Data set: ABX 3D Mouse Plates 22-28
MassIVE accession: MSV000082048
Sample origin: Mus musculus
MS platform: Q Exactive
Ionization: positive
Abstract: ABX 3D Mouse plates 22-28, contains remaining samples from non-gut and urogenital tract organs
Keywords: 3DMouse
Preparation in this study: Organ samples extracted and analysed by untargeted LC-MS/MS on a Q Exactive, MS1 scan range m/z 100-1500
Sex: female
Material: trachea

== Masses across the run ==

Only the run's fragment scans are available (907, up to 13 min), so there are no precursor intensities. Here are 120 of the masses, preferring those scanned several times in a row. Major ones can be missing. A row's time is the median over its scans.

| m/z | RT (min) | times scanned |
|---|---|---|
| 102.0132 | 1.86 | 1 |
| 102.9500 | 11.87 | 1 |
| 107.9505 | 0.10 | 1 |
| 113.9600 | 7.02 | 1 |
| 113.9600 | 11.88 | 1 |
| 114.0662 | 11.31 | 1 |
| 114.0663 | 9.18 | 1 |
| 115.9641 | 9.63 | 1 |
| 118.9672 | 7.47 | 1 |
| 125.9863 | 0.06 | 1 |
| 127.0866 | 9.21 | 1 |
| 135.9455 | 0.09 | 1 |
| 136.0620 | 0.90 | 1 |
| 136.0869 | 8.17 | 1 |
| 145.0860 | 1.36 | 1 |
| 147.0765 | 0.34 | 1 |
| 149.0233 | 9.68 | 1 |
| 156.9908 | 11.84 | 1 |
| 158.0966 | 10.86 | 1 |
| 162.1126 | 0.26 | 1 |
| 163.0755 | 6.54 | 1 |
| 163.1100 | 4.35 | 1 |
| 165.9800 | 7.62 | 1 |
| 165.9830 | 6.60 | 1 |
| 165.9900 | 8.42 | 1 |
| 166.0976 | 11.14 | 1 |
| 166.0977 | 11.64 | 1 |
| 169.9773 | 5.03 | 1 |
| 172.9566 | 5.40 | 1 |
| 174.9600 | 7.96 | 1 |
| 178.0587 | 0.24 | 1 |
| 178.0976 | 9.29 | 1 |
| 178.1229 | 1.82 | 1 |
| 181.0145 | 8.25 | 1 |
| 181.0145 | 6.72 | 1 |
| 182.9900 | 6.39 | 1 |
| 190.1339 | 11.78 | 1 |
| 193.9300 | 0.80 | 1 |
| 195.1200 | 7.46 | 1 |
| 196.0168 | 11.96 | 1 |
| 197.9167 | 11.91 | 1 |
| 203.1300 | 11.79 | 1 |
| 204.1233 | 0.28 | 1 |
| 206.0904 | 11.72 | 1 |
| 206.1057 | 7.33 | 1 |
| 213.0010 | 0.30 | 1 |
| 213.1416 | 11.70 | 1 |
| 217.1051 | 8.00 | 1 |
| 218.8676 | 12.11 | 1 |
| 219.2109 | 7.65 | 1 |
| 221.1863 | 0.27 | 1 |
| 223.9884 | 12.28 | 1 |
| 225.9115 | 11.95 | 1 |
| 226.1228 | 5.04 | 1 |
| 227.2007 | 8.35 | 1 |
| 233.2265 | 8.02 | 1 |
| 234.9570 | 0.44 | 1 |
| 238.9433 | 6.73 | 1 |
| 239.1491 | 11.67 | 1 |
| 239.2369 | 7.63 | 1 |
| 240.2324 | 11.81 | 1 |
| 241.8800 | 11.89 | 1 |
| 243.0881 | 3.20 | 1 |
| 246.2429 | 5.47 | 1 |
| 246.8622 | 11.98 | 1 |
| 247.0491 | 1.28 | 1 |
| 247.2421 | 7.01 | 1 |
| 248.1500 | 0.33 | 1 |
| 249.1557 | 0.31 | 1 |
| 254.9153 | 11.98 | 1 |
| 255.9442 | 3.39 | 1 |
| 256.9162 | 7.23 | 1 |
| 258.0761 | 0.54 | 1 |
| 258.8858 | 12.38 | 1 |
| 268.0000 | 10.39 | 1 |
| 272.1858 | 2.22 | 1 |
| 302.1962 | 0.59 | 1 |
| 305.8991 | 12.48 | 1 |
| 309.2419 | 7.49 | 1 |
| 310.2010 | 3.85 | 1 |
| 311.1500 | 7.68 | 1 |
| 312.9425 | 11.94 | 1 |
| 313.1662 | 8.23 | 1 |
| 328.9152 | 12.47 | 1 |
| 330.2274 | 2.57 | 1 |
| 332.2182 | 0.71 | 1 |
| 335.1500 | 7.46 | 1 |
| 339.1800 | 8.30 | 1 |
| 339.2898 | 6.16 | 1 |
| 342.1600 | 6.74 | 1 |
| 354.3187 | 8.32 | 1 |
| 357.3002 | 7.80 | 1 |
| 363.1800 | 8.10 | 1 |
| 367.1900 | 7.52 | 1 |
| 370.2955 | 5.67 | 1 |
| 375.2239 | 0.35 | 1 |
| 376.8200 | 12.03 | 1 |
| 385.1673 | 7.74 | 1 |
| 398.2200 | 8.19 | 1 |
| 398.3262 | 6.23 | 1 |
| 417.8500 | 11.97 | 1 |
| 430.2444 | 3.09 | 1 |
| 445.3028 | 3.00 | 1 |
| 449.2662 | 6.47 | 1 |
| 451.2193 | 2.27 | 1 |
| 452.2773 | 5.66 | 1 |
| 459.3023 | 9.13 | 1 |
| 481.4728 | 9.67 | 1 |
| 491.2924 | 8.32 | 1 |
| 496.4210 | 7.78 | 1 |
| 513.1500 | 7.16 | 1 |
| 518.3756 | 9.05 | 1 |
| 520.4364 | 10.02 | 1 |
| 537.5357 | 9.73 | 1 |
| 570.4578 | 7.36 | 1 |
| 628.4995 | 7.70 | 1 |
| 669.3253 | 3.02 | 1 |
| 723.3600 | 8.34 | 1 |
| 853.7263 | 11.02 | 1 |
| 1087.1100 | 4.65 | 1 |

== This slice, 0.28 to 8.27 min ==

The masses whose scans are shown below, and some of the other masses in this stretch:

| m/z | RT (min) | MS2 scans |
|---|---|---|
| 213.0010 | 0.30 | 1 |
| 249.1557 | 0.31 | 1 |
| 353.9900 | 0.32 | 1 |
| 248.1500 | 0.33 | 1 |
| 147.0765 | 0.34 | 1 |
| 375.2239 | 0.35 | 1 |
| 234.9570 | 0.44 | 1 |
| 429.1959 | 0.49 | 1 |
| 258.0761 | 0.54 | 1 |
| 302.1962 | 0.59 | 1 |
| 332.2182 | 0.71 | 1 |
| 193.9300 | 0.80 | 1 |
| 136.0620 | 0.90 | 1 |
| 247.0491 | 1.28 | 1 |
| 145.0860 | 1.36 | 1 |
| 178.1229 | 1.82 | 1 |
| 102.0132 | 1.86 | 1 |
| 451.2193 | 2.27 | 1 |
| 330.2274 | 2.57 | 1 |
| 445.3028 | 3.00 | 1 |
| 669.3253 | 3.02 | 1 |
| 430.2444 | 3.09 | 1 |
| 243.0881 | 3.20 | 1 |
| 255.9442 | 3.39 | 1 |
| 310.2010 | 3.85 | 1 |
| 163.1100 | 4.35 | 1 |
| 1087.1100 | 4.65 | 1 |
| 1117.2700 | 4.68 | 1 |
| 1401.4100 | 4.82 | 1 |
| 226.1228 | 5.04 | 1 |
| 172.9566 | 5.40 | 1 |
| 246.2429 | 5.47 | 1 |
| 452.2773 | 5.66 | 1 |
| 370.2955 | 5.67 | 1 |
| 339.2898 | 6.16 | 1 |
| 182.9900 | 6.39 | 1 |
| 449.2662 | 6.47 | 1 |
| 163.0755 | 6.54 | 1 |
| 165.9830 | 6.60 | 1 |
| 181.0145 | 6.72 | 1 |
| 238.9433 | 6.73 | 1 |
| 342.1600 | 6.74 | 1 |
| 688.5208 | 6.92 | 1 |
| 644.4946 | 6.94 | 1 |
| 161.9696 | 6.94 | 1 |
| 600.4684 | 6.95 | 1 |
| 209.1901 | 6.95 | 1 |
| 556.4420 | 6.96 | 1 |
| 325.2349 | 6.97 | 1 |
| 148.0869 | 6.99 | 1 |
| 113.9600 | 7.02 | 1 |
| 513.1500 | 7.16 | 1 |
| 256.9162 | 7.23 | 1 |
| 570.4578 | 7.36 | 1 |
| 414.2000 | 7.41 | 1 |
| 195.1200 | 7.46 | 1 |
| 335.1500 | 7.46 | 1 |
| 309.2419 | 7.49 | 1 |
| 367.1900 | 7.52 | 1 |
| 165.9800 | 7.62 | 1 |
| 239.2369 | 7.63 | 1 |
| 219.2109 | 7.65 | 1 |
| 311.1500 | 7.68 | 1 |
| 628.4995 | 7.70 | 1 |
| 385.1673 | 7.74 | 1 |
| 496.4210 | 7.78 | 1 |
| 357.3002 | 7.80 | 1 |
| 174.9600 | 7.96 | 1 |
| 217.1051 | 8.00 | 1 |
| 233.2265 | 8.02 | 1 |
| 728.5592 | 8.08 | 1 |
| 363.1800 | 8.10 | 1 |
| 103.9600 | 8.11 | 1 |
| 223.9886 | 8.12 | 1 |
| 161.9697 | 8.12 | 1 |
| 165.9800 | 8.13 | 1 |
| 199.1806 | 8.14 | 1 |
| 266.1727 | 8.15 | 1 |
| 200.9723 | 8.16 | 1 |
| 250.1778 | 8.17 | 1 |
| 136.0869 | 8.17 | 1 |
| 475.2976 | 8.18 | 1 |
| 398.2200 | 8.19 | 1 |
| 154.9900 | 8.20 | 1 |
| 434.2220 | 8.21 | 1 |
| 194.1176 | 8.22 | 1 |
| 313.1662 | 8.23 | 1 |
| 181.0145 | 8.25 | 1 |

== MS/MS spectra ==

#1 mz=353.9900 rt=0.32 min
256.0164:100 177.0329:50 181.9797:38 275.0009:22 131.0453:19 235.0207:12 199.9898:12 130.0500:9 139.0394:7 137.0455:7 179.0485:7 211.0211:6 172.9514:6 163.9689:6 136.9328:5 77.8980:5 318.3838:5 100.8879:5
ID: Small ions: 139.0394 C7H7O3+, 130.0500 C5H8NO3+.

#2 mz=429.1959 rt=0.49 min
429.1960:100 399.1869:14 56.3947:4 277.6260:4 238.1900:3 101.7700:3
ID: Best ion formula, uncertain: C16H30N4NaO8+. This ion alone may not settle the call.
Assigned peaks: 429.1960: C16H30N4NaO8+ precursor | 399.1869: C15H28N4NaO7+ (CH2O lost) | 238.1900: C11H25N3NaO+ (C5H5NO7 lost)

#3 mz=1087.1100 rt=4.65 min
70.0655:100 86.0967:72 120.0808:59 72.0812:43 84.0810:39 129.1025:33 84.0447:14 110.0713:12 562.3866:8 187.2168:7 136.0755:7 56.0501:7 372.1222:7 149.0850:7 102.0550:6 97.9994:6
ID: Small ions: 136.0755 C8H10NO+, 129.1025 C6H13N2O+, 120.0808 C8H10N+, 110.0713 C5H8N3+, 102.0550 C4H8NO2+, 86.0967 C5H12N+, 84.0810 C5H10N+, 84.0447 C4H6NO+, 72.0812 C4H10N+, 70.0655 C4H8N+, 56.0501 C3H6N+.

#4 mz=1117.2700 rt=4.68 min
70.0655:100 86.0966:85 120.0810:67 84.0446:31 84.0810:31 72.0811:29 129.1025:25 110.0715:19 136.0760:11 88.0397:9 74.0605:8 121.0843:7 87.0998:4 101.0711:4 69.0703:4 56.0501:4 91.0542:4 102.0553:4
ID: Small ions: 136.0760 C8H10NO+, 129.1025 C6H13N2O+, 120.0810 C8H10N+, 110.0715 C5H8N3+, 88.0397 C3H6NO2+, 86.0966 C5H12N+, 84.0810 C5H10N+, 84.0446 C4H6NO+, 74.0605 C3H8NO+, 72.0811 C4H10N+, 70.0655 C4H8N+.

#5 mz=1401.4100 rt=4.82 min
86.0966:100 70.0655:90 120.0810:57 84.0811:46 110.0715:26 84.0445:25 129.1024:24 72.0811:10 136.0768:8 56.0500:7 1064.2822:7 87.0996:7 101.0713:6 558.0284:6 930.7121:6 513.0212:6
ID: Small ions: 129.1024 C6H13N2O+, 120.0810 C8H10N+, 110.0715 C5H8N3+, 101.0713 C4H9N2O+, 86.0966 C5H12N+, 84.0811 C5H10N+, 84.0445 C4H6NO+, 72.0811 C4H10N+, 70.0655 C4H8N+, 56.0500 C3H6N+.

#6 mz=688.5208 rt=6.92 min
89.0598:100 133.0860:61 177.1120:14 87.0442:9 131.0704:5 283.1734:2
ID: Likely formula C34H70O12 ([M+NH4]+, ion C34H74NO12+). Likely class: Organooxygen compounds.
Assigned peaks: 177.1120: C8H17O4+ | 133.0860: C6H13O3+ | 131.0704: C6H11O3+ | 89.0598: C4H9O2+ | 87.0442: C4H7O2+
Structure candidates for C34H70O12 [M+NH4]+, most likely first: CCCCCCCCCCCCOCCOCCOCCOCCOCCOCCOCCOCCOCCOCCOCCO, p=36% | CCCCCCCCCCC(C)OCCOCCOCCOCCOCCOCCOCCOCCOCCOCCOCCO (in silico), p=4% | none of these, p=60%

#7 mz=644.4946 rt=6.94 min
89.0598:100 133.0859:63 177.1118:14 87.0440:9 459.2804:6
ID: Likely formula C32H66O11 ([M+NH4]+, ion C32H70NO11+). Likely class: Organooxygen compounds.
Assigned peaks: 459.2804: C20H43O11+ (C12H27N lost) | 177.1118: C8H17O4+ | 133.0859: C6H13O3+ | 89.0598: C4H9O2+ | 87.0440: C4H7O2+
Structure candidates for C32H66O11 [M+NH4]+, most likely first: CCCCCCCCCCCCOCCOCCOCCOCCOCCOCCOCCOCCOCCOCCO, p=37% | CC(C)CC(C)CC(CC(C)C)OCCOCCOCCOCCOCCOCCOCCOCCOCCOCCO, p=6% | CCCCCCCCCCC(C)OCCOCCOCCOCCOCCOCCOCCOCCOCCOCCO (in silico), p=4% | none of these, p=53%

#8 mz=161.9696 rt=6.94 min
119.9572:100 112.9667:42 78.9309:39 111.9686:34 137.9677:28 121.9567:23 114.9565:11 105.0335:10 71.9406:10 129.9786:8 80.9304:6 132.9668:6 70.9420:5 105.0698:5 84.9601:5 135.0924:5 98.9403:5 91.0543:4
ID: Reads as inorganic or metal-containing ion.

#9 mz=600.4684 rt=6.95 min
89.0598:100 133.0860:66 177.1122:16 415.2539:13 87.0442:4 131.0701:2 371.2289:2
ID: [M+NH4]+ of C30H62O10; probably Polidocanol, CCCCCCCCCCCCOCCOCCOCCOCCOCCOCCOCCOCCOCCO or a near isomer.
Assigned peaks: 415.2539: C18H39O10+ (C12H27N lost) | 177.1122: C8H17O4+ | 133.0860: C6H13O3+ | 89.0598: C4H9O2+

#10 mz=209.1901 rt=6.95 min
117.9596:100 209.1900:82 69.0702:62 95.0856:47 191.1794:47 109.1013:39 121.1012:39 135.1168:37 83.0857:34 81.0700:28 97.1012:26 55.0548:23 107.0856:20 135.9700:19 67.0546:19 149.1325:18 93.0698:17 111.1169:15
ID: The ion is C14H25O+.
Assigned peaks: 209.1900: C14H25O+ precursor | 191.1794: C14H23+ (H2O lost) | 149.1325: C11H17+ (C3H8O lost) | 135.1168: C10H15+ (C4H10O lost) | 121.1012: C9H13+ (C5H12O lost) | 111.1169: C8H15+ (C6H10O lost) | 109.1013: C8H13+ (C6H12O lost) | 107.0856: C8H11+ (C6H14O lost) | 97.1012: C7H13+ (C7H12O lost) | 95.0856: C7H11+ (C7H14O lost) | 93.0698: C7H9+ (C7H16O lost) | 83.0857: C6H11+ (C8H14O lost) | 81.0700: C6H9+ (C8H16O lost) | 69.0702: C5H9+ (C9H16O lost) | 67.0546: C5H7+ (C9H18O lost) | 55.0548: C4H7+ (C10H18O lost)

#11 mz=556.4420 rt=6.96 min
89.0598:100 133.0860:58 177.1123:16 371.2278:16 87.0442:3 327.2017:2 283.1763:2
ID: [M+NH4]+ of C28H58O9; probably Octaethylene glycol monododecyl ether, CCCCCCCCCCCCOCCOCCOCCOCCOCCOCCOCCOCCO or a near isomer.
Assigned peaks: 371.2278: C16H35O9+ (C12H27N lost) | 177.1123: C8H17O4+ | 133.0860: C6H13O3+ | 89.0598: C4H9O2+

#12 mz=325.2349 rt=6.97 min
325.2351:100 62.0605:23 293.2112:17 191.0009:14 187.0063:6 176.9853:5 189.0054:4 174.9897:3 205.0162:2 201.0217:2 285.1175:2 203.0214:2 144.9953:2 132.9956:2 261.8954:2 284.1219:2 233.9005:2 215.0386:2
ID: Small ions: 62.0605 C2H8NO+.

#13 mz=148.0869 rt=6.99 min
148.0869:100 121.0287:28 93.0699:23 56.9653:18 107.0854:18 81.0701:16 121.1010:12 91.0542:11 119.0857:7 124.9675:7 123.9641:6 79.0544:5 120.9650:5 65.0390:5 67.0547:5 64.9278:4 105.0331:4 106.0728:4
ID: Best ion formula, uncertain: C8H10N3+.

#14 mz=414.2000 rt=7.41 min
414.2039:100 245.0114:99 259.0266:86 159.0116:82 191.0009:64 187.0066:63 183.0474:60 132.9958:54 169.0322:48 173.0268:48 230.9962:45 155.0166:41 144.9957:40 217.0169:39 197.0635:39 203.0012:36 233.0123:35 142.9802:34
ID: Probably not a sample metabolite as such: calcium adduct ion, CaC15H36NO9+.

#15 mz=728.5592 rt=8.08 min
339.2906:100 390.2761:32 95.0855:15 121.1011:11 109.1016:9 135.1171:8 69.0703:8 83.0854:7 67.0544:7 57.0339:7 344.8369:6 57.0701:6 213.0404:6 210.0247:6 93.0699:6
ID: The ion is C41H79NO7P+. Likely class: Glycerophospholipids.
Assigned peaks: 390.2761: C20H41NO4P+ | 339.2906: C21H39O3+ | 135.1171: C10H15+ | 121.1011: C9H13+ | 109.1016: C8H13+ | 95.0855: C7H11+ | 93.0699: C7H9+ | 83.0854: C6H11+ | 69.0703: C5H9+ | 67.0544: C5H7+ | 57.0701: C4H9+ | 57.0339: C3H5O+

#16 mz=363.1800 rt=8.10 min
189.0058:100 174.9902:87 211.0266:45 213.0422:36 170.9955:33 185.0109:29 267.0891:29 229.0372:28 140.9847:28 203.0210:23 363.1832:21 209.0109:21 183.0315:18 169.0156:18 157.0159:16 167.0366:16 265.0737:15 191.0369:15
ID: Reads as metal adduct ion.

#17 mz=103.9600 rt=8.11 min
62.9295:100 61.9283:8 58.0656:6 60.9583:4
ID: Reads as inorganic or metal-containing ion.

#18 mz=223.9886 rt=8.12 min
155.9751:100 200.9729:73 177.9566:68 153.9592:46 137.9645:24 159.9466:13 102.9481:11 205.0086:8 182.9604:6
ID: Reads as inorganic or metal-containing ion.

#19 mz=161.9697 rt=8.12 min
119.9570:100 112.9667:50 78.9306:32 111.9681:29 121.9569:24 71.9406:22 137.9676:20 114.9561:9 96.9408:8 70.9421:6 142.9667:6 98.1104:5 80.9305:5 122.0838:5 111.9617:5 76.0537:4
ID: Reads as inorganic or metal-containing ion.

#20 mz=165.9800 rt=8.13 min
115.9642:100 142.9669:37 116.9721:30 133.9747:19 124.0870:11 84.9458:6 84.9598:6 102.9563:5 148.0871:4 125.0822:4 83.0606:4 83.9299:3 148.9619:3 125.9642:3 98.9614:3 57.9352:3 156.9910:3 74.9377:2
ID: Reads as inorganic or metal-containing ion.

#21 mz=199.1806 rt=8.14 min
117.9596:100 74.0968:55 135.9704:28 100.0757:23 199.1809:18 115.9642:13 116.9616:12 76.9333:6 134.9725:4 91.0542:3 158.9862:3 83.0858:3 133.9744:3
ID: Likely formula C11H22N2O ([M+H]+, ion C11H23N2O+). Much of the strong signal is not assigned to this ion.

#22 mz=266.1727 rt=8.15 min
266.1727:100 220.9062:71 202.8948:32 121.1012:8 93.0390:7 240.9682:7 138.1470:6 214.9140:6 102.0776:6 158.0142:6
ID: Reads as inorganic or metal-containing ion. A better scan would help confirm this.

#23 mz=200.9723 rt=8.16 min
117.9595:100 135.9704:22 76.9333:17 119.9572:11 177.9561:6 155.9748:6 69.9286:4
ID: Reads as inorganic or metal-containing ion.

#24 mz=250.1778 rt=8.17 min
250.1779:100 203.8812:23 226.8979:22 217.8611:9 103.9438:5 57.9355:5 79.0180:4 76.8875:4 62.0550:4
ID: Reads as inorganic or metal-containing ion.

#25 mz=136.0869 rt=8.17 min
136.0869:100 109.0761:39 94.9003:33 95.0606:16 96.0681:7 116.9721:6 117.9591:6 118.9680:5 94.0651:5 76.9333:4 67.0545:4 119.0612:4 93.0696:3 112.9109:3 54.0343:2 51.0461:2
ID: The ion is C7H10N3+.
Assigned peaks: 136.0869: C7H10N3+ precursor | 119.0612: C7H7N2+ (NH3 lost) | 109.0761: C6H9N2+ (HCN lost) | 95.0606: C5H7N2+ (C2H3N lost) | 94.0651: C6H8N+ (CH2N2 lost) | 67.0545: C5H7+ (C2H3N3 lost) | 54.0343: C3H4N+ (C4H6N2 lost)

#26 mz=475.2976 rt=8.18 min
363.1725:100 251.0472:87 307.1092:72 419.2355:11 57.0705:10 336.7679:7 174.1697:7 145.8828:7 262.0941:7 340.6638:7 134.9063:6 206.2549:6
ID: [M+H]+ of C28H43O4P; best candidate, uncertain: bis(2,4-ditert-butylphenyl) hydrogen phosphate, CC(C)(C)c1ccc(OP(=O)(O)Oc2ccc(C(C)(C)C)cc2C(C)(C)C)c(C(C)(C)C)c1. Likely class: Organic phosphoric acids and derivatives.
Assigned peaks: 419.2355: C24H36O4P+ (C4H8 lost) | 363.1725: C20H28O4P+ (C8H16 lost) | 307.1092: C16H20O4P+ (C12H24 lost) | 251.0472: C12H12O4P+ | 57.0705: C4H9+
Structure candidates for C28H43O4P [M+H]+, most likely first: bis(2,4-ditert-butylphenyl) hydrogen phosphate, CC(C)(C)c1ccc(OP(=O)(O)Oc2ccc(C(C)(C)C)cc2C(C)(C)C)c(C(C)(C)C)c1, p=58% | none of these, p=42%

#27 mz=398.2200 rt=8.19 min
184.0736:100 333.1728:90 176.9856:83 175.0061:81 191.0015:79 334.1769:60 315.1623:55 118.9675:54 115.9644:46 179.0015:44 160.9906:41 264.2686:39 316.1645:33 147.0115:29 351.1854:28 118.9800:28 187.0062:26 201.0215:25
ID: No confident match or formula.

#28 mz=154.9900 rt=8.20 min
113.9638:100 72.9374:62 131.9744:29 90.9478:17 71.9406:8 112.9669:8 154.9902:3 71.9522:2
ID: Reads as inorganic or metal-containing ion.

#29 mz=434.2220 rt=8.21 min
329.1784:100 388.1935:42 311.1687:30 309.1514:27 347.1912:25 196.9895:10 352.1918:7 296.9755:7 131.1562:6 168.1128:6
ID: Small ions: 168.1128 C8H14N3O+. Candidate ion formulas, none certain: C21H32N5O3S+, score 0.11.

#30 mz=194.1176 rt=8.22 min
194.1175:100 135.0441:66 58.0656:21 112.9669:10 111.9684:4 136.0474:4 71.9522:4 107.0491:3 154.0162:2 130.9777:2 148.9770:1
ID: [M]+ of C11H16NO2; best candidate, uncertain: (4-carboxyphenyl)methyl-trimethylazanium, C[N+](C)(C)Cc1ccc(C(=O)O)cc1.
Assigned peaks: 194.1175: C11H16NO2+ precursor | 135.0441: C8H7O2+ (C3H9N lost) | 107.0491: C7H7O+ (C4H9NO lost) | 58.0656: C3H8N+ (C8H8O2 lost)
Structure candidates for C11H16NO2 [M]+, most likely first: (4-carboxyphenyl)methyl-trimethylazanium, C[N+](C)(C)Cc1ccc(C(=O)O)cc1, p=52% | none of these, p=48%

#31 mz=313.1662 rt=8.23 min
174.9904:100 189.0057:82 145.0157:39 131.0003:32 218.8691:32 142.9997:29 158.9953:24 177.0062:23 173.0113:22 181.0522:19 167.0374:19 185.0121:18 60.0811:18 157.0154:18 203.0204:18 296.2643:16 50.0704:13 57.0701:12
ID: Small ions: 60.0811 C3H10N+, 57.0701 C4H9+.

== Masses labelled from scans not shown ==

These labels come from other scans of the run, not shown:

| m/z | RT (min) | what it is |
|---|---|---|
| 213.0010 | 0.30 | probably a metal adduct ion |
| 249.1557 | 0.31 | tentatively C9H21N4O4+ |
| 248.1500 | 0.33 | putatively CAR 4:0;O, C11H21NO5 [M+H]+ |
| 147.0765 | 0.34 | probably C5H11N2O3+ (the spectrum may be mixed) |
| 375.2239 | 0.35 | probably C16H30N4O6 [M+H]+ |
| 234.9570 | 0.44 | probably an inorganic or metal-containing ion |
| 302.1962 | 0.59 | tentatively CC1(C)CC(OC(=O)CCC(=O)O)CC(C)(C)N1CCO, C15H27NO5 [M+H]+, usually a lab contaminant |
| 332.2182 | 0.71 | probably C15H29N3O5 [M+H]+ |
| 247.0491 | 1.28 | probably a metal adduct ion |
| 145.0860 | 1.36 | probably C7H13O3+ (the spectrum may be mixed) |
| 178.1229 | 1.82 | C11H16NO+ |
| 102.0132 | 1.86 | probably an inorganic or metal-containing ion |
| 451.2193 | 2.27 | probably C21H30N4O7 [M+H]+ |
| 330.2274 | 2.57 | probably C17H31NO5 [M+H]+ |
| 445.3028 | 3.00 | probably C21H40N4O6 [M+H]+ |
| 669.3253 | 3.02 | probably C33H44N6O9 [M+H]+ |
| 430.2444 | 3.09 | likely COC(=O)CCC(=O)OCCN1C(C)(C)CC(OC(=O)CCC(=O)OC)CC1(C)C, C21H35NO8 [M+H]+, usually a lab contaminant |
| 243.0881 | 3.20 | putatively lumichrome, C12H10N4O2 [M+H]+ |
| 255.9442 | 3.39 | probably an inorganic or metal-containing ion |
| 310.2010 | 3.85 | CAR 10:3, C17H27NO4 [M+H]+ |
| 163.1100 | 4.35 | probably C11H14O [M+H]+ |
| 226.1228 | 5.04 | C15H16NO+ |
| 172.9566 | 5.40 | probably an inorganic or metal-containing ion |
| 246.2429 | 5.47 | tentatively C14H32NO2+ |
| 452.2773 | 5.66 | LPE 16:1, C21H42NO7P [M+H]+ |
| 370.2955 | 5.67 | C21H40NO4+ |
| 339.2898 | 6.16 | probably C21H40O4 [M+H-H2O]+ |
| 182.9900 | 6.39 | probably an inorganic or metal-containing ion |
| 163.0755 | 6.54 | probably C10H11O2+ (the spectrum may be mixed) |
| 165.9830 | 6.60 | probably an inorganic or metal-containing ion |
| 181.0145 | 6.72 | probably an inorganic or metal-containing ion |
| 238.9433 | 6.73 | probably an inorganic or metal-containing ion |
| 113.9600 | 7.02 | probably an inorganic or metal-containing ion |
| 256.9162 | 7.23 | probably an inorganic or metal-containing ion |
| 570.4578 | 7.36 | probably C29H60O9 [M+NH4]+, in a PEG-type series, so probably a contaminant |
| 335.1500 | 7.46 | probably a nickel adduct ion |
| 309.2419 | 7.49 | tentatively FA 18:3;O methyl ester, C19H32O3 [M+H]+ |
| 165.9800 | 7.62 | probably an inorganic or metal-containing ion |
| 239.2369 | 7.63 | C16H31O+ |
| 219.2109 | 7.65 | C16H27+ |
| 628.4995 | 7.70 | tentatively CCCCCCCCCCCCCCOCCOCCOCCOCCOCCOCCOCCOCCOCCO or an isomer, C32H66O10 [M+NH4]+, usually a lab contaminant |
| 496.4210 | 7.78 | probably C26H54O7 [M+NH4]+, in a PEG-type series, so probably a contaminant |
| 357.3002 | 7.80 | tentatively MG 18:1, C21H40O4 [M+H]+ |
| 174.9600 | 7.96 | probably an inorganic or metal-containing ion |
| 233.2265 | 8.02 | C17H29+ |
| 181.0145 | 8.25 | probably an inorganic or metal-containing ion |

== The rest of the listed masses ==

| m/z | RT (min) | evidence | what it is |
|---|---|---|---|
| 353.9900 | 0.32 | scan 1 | unknown |
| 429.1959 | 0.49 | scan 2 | tentatively C16H30N4NaO8+ |
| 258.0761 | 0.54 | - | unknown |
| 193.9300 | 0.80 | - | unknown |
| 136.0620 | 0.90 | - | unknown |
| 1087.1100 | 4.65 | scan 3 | unknown |
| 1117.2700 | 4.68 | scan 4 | unknown |
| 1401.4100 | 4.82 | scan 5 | unknown |
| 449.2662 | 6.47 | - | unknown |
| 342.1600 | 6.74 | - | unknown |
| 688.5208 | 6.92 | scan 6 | probably C34H70O12 [M+NH4]+, in a PEG-type series, so probably a contaminant |
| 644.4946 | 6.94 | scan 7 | probably C32H66O11 [M+NH4]+, in a PEG-type series, so probably a contaminant |
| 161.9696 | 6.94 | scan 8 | probably an inorganic or metal-containing ion |
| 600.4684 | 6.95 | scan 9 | likely Polidocanol or an isomer, C30H62O10 [M+NH4]+, usually a lab contaminant |
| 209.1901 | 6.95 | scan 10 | C14H25O+ |
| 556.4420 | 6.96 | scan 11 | likely Octaethylene glycol monododecyl ether or an isomer, C28H58O9 [M+NH4]+, usually a lab contaminant |
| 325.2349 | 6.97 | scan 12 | unknown |
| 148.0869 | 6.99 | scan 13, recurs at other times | tentatively C8H10N3+ (perhaps background, or a peak's tail) |
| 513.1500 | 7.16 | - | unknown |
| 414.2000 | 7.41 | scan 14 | probably a calcium adduct ion |
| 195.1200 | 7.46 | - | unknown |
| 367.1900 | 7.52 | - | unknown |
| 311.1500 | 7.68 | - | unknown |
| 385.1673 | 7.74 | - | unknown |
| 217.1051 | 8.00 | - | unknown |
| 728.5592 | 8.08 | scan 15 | C41H79NO7P+ |
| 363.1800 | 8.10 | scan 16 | probably a metal adduct ion |
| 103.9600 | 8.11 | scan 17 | probably an inorganic or metal-containing ion |
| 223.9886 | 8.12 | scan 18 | probably an inorganic or metal-containing ion |
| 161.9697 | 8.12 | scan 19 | probably an inorganic or metal-containing ion |
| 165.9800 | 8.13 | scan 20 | probably an inorganic or metal-containing ion |
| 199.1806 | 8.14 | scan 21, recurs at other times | probably C11H22N2O [M+H]+ (the spectrum may be mixed) (perhaps background, or a peak's tail) |
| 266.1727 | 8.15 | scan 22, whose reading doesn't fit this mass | unknown |
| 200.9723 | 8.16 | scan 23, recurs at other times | probably an inorganic or metal-containing ion (perhaps background, or a peak's tail) |
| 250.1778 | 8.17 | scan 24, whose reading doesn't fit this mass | unknown |
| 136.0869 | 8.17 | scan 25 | C7H10N3+ |
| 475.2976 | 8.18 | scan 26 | tentatively bis(2,4-ditert-butylphenyl) hydrogen phosphate, C28H43O4P [M+H]+, usually a lab contaminant |
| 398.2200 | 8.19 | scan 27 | unknown |
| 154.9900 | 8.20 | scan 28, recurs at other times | probably an inorganic or metal-containing ion (perhaps background, or a peak's tail) |
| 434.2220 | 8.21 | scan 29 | unknown |
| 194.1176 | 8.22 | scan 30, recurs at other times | tentatively (4-carboxyphenyl)methyl-trimethylazanium, C11H16NO2 [M]+, usually a lab contaminant (perhaps background, or a peak's tail) |
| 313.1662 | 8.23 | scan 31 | unknown |